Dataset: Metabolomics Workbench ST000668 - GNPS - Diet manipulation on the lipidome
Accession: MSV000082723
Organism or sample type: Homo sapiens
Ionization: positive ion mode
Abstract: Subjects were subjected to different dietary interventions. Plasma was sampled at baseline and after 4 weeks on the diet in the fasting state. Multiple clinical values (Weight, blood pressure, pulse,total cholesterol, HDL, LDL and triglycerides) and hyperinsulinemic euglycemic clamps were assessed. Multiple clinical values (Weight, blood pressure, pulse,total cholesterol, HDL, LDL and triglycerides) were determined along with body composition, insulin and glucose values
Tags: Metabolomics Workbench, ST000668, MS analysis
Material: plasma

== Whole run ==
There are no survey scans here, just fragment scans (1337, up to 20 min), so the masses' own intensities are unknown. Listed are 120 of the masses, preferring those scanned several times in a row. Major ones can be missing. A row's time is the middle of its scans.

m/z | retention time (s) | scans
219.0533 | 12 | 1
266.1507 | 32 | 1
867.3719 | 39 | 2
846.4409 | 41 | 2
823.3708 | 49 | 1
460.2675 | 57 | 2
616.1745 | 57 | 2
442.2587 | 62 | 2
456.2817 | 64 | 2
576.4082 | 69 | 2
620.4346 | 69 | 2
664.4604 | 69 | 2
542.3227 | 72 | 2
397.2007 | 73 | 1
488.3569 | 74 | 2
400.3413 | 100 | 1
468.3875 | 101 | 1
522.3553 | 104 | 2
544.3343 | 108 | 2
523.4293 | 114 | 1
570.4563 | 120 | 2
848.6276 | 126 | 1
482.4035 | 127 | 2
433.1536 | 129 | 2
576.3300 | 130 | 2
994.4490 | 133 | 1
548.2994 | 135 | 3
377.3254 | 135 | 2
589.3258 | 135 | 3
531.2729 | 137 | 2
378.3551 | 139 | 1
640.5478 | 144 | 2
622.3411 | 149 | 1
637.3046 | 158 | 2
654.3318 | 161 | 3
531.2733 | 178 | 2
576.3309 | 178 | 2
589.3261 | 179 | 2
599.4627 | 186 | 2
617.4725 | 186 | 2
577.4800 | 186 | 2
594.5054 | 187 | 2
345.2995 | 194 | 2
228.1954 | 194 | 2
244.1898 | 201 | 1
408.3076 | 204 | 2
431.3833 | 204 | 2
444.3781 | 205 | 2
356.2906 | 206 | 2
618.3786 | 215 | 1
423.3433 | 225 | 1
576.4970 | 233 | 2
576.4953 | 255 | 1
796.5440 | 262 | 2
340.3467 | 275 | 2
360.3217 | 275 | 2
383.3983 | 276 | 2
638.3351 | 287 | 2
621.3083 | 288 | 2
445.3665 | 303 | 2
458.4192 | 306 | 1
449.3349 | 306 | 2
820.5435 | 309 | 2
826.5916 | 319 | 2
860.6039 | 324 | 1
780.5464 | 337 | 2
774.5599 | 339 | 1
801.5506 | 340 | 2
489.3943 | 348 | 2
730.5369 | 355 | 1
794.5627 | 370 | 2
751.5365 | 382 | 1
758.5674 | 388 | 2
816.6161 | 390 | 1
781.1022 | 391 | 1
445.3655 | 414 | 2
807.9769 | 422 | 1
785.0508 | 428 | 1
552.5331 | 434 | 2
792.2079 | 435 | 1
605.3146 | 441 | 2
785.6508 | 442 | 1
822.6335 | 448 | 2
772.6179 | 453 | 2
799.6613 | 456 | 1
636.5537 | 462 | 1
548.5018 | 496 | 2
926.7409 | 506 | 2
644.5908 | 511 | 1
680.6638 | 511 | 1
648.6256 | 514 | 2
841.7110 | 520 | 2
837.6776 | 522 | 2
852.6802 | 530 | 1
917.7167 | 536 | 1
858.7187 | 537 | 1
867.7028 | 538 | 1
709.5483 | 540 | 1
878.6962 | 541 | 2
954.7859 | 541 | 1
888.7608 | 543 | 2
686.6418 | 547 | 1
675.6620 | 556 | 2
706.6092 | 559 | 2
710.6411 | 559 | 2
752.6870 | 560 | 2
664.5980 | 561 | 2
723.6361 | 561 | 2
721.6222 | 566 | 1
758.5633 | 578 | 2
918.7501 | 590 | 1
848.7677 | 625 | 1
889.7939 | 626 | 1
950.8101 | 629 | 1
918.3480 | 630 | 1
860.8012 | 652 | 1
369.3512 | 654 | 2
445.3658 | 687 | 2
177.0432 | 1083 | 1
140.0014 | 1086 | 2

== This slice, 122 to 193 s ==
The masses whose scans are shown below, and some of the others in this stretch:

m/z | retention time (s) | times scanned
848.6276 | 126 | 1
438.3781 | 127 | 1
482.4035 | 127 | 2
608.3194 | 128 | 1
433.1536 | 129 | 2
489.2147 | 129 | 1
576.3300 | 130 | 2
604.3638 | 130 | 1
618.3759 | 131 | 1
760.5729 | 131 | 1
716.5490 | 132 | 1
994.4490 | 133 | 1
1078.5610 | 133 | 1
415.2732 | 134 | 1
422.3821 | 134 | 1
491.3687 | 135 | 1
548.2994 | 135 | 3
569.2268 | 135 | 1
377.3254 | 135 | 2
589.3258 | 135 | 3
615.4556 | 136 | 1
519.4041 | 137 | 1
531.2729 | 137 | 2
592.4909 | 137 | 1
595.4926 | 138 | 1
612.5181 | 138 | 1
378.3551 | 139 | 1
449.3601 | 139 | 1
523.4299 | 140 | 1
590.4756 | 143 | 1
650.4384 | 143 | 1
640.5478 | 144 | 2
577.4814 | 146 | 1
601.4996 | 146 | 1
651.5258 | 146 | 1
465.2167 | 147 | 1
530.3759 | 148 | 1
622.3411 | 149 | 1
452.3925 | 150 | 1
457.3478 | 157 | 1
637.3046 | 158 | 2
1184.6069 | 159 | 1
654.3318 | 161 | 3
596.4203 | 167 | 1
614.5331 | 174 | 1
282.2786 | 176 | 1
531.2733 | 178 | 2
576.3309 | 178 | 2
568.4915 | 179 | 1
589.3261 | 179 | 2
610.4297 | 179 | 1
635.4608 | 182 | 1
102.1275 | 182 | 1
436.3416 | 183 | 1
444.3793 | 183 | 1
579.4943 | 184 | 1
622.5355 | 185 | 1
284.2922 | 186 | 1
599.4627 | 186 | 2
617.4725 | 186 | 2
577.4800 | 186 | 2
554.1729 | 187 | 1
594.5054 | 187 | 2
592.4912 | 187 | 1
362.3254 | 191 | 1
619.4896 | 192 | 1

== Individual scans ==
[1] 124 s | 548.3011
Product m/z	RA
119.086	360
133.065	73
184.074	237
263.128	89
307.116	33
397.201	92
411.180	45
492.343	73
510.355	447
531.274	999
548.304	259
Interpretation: Ion C33H42NO6+, likely [M+NH4]+ of C33H38O6; structure open. (p = 0.87).
Peak assignments:
- 119.086 C9H11+
- 133.065 C9H9O+
- 263.128 C15H19O4+
- 397.201 C24H29O5+
- 411.180 C24H27O6+
- 531.274 C33H39O6+ loss of NH3
- 548.304 C33H42NO6+ precursor

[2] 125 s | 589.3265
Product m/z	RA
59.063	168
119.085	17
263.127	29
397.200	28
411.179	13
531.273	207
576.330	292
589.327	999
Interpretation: Tentative composition C35H45N2O6+. This ion alone may not settle the call.

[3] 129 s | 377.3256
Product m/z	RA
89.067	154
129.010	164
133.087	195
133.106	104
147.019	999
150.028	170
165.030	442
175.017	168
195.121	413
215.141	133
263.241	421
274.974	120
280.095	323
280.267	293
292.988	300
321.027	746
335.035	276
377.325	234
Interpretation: Tentative composition C21H45O5+. A better scan would help confirm this. Much of the strong signal is not assigned to this ion.

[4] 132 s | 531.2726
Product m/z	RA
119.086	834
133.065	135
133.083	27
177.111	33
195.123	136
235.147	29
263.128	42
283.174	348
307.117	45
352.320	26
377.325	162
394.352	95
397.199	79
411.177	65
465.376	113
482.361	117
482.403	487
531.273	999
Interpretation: Comes out with scan 1, and together they fit one molecule, C33H38O6, as [M+NH4]+ there and [M+H]+ here. That would make the ion C33H39O6+.

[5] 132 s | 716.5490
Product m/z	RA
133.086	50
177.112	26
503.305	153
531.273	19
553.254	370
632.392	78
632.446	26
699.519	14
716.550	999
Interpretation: Tentative composition C36H78NO12+. A better scan would help confirm this.

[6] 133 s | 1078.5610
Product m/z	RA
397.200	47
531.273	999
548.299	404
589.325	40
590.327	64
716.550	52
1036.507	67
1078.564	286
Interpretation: Elutes with scan 1, and the two masses fit one molecule, C33H38O6, as [M+NH4]+ there and [2M+NH4]+ here. That would make the ion C66H80NO12+.

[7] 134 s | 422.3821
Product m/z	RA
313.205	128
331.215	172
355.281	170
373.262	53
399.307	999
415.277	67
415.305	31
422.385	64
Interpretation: Tentative composition C23H52NO5+. A better scan would help confirm this. Much of the strong signal is not assigned to this ion.

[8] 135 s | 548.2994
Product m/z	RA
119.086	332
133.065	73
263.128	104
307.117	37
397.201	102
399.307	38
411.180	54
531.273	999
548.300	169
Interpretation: Ion C33H42NO6+, likely [M+NH4]+ of C33H38O6; structure open. (p = 0.90).
Peak assignments:
- 119.086 C9H11+
- 133.065 C9H9O+
- 263.128 C15H19O4+
- 397.201 C24H29O5+
- 411.180 C24H27O6+
- 531.273 C33H39O6+ loss of NH3
- 548.300 C33H42NO6+ precursor

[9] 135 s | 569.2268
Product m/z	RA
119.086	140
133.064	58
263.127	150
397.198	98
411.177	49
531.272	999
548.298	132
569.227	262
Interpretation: Elutes with scan 1, and the two masses fit one molecule, C33H38O6, as [M+NH4]+ there and [M+K]+ here. The ion is then C33H38KO6+.

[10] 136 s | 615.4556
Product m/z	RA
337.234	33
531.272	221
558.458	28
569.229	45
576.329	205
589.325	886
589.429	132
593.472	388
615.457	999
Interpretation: Tentative composition C36H64NaO6+. This ion alone may not settle the call. Much of the strong signal is not assigned to this ion.

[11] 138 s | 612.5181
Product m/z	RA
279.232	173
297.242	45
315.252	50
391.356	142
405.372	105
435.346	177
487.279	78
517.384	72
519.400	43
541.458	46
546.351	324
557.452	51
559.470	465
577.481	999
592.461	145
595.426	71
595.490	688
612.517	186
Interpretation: Ion C36H70NO6+, likely [M+NH4]+ of C36H66O6; structure open. (p = 0.84).
Peak assignments:
- 279.232 C18H31O2+
- 297.242 C18H33O3+
- 315.252 C18H35O4+
- 391.356 C26H47O2+
- 405.372 C27H49O2+
- 541.458 C36H61O3+
- 559.470 C36H63O4+ loss of 2 H2O + NH3
- 577.481 C36H65O5+ loss of H2O + NH3
- 595.490 C36H67O6+ loss of NH3
- 612.517 C36H70NO6+ precursor

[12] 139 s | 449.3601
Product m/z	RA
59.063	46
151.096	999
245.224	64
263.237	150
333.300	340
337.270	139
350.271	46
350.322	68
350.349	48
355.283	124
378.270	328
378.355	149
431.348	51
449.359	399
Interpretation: Tentative composition C28H49O4+. (p = 0.66).
Ranked candidates for C28H48O4 [M+H]+:
- Typhasterol, CC(C)C(C)C(O)C(O)C(C)C1CCC2C3CC(=O)C4CC(O)CCC4(C)C3CCC12C 0.11
- C=C(CCC(C)C1CCC2C3CC(O)C4(O)CC(O)CC(O)C4(C)C3CCC12C)C(C)C 0.04
- other 0.85
Peak assignments:
- 151.096 C6H15O4+
- 263.237 C18H31O+
- 333.300 C19H41O4+
- 355.283 C21H39O4+ loss of C7H10
- 449.359 C28H49O4+ precursor

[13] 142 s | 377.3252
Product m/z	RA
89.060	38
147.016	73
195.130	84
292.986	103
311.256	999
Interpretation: Tentative composition C21H45O5+. A better scan would help confirm this.

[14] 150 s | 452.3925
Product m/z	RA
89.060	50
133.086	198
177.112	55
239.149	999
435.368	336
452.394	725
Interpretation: Ion C24H54NO6+, likely [M+NH4]+ of C24H50O6; structure open. (p = 0.98). Likely class: Organooxygen compounds.
Ranked candidates for C24H50O6 [M+NH4]+:
- CCCCCCCCCCCCCCOCCOCCOCCOCCOCCO 0.43
- CCCCCCCCCCCCC(C)OCCOCCOCCOCCOCCO (in silico) 0.05
- other 0.52
Peak assignments:
- 239.149 C10H23O6+
- 435.368 C24H51O6+ loss of NH3
- 452.394 C24H54NO6+ precursor

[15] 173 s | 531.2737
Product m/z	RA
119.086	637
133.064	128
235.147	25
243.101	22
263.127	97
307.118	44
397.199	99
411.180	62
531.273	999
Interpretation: Tentative composition C33H39O6+. This ion alone may not settle the call. (p = 0.61).
Peak assignments:
- 119.086 C9H11+
- 133.064 C9H9O+
- 263.127 C15H19O4+
- 307.118 C16H19O6+
- 397.199 C24H29O5+
- 411.180 C24H27O6+
- 531.273 C33H39O6+ precursor

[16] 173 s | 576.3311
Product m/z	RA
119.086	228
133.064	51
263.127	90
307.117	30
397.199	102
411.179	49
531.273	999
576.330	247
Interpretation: Precursor loses C2H7N to 531.273. Low-mass fragments fit 119.086 C9H11+. Ranked ion formulas (unconfirmed): C35H46NO6+, score 0.48.

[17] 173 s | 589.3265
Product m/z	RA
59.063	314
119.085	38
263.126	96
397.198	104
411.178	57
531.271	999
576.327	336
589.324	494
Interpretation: Tentative composition C35H45N2O6+. This ion alone may not settle the call. (p = 0.60).
Peak assignments:
- 263.126 C15H19O4+
- 411.178 C24H27O6+
- 531.271 C33H39O6+ loss of C2H6N2
- 589.324 C35H45N2O6+ precursor

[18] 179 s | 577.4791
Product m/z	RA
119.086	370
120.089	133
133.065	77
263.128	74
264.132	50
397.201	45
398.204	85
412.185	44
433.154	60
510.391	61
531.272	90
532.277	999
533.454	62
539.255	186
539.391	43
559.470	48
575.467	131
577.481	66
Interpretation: Tentative composition C36H65O5+. This ion alone may not settle the call. Much of the strong signal is not assigned to this ion.

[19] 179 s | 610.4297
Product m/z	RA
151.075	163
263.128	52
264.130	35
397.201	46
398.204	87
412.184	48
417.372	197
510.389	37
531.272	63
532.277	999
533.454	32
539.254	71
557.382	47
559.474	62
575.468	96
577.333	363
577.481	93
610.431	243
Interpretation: Composition C34H60NO8+; not identified further. A better scan would help confirm this. Much of the strong signal is not assigned to this ion.

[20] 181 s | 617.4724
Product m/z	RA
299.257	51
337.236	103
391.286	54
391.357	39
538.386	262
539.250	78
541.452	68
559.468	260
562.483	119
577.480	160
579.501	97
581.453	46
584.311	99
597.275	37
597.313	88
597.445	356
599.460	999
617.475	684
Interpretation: Ranked ion formulas (unconfirmed): C33H65N2O8+, score 0.57. Top candidate: [M+H]+ of C33H64N2O8. Under C33H65N2O8+: fragments: 599.460 C33H63N2O7+, 581.453 C33H61N2O6+, 559.468 C31H63N2O6+, 337.236 C20H33O4+, 299.257 C18H35O3+.

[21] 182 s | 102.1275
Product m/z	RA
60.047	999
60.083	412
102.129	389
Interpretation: Tentative composition C6H16N+. Much of the strong signal is not assigned to this ion.

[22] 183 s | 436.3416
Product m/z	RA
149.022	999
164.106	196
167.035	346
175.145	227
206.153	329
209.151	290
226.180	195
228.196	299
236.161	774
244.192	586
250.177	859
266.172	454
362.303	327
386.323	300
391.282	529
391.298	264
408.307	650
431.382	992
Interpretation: Composition C26H46NO4+; not identified further. A better scan would help confirm this.

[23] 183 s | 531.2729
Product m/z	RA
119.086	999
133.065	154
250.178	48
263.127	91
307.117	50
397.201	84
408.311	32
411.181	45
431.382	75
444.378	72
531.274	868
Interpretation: Tentative composition C33H39O6+. This ion alone may not settle the call. (p = 0.63).
Peak assignments:
- 119.086 C9H11+
- 133.065 C9H9O+
- 263.127 C15H19O4+
- 307.117 C16H19O6+
- 397.201 C24H29O5+
- 411.181 C24H27O6+
- 531.274 C33H39O6+ precursor

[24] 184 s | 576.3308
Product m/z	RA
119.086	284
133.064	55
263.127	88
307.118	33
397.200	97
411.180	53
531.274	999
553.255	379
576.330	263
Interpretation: Precursor loses C2H7N to 531.274. Low-mass fragments fit 119.086 C9H11+.

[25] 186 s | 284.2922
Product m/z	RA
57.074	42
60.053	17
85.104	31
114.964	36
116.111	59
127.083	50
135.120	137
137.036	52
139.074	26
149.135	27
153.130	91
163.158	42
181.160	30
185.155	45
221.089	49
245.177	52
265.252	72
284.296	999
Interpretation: Tentative composition C18H38NO+. A better scan would help confirm this.

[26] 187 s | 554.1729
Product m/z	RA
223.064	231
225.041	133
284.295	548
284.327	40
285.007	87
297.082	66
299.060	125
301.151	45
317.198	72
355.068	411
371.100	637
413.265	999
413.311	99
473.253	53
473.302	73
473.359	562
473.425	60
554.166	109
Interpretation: Likely siloxane background ion. (p = 0.72)

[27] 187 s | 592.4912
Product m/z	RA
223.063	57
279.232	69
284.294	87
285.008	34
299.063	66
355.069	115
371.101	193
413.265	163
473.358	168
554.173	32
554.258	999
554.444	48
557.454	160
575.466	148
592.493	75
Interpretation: Tentative composition C36H66NO5+. Much of the strong signal is not assigned to this ion.

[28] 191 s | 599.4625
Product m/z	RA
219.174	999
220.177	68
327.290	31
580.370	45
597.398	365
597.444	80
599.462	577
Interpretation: Tentative composition C36H64NaO5+. This ion alone may not settle the call. (p = 0.85).
Peak assignments:
- 219.174 C15H23O+
- 599.462 C36H64NaO5+ precursor

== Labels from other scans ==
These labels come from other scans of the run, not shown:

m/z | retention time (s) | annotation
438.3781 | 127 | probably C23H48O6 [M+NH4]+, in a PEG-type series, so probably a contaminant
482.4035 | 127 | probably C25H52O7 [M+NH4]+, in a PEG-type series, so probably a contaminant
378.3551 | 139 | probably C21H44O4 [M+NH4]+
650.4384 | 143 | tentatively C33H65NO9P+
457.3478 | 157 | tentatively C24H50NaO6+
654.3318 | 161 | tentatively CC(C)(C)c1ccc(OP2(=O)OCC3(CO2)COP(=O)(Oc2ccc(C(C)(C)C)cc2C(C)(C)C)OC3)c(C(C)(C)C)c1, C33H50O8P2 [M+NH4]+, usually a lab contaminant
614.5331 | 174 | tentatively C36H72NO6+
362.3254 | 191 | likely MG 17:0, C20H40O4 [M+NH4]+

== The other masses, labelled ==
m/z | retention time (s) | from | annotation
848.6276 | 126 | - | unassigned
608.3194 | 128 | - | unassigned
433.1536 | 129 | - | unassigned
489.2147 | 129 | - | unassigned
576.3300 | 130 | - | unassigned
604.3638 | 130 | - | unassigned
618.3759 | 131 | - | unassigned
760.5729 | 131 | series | likely an ethoxylated polymer, one of a series with steps of C2H4O
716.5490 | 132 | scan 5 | tentatively C36H78NO12+, in a PEG-type series, so probably a contaminant
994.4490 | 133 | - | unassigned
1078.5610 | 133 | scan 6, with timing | probably [2M+NH4]+ of the molecule that gives 548.2994 (C33H38O6)
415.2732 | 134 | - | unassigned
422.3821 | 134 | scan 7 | tentatively C23H52NO5+ (the spectrum may be mixed)
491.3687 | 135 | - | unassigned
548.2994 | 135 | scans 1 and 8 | probably C33H38O6 [M+NH4]+
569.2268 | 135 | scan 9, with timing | probably [M+K]+ of the molecule that gives 548.2994 (C33H38O6)
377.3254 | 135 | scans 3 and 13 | tentatively C21H45O5+ (the spectrum may be mixed)
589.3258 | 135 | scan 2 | tentatively C35H45N2O6+
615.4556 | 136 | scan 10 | tentatively C36H64NaO6+ (the spectrum may be mixed)
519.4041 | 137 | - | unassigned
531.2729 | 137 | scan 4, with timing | probably [M+H]+ of the molecule that gives 548.2994 (C33H38O6)
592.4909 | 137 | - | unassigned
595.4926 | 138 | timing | probably [M+H]+ of the molecule that gives 612.5181 (C36H66O6)
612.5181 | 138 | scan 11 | probably C36H66O6 [M+NH4]+
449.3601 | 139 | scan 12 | tentatively C28H49O4+
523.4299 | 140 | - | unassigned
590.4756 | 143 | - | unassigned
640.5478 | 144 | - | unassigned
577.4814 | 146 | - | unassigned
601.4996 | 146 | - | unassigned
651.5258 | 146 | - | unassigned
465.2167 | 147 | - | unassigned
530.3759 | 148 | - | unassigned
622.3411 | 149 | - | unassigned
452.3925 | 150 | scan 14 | probably C24H50O6 [M+NH4]+, in a PEG-type series, so probably a contaminant
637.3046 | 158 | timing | probably [M+H]+ of the molecule that gives 654.3318 (C33H50O8P2), usually a lab contaminant
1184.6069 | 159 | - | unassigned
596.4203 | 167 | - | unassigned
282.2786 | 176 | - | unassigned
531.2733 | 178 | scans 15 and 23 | tentatively C33H39O6+
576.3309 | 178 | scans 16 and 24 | unassigned
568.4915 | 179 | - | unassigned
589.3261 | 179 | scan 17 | tentatively C35H45N2O6+
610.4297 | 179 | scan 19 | probably C34H60NO8+ (the spectrum may be mixed)
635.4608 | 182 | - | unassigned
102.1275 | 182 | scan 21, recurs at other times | tentatively C6H16N+ (the spectrum may be mixed) (perhaps background, or a peak's tail)
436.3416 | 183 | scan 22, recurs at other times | probably C26H46NO4+ (perhaps background, or a peak's tail)
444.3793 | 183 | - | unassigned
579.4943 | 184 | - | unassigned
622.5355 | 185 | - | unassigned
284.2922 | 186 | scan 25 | tentatively C18H38NO+
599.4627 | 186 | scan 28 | tentatively C36H64NaO5+
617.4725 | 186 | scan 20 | unassigned
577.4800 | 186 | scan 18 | tentatively C36H65O5+ (the spectrum may be mixed)
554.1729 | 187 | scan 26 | probably a siloxane background ion
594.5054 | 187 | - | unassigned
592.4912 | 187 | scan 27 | tentatively C36H66NO5+ (the spectrum may be mixed)
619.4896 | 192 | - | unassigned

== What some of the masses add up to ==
- At 135 s, 4 masses probably come from one molecule, C33H38O6: 548.2994 [M+NH4]+, 531.2729 [M+H]+, 569.2268 [M+K]+ and 1078.5610 [2M+NH4]+.
- At 138 s, 2 masses probably come from one molecule, C36H66O6: 612.5181 [M+NH4]+ and 595.4926 [M+H]+.
- At 161 s, 2 masses probably come from one molecule, tentatively CC(C)(C)c1ccc(OP2(=O)OCC3(CO2)COP(=O)(Oc2ccc(C(C)(C)C)cc2C(C)(C)C)OC3)c(C(C)(C)C)c1 (C33H50O8P2), usually a lab contaminant: 654.3318 [M+NH4]+ and 637.3046 [M+H]+.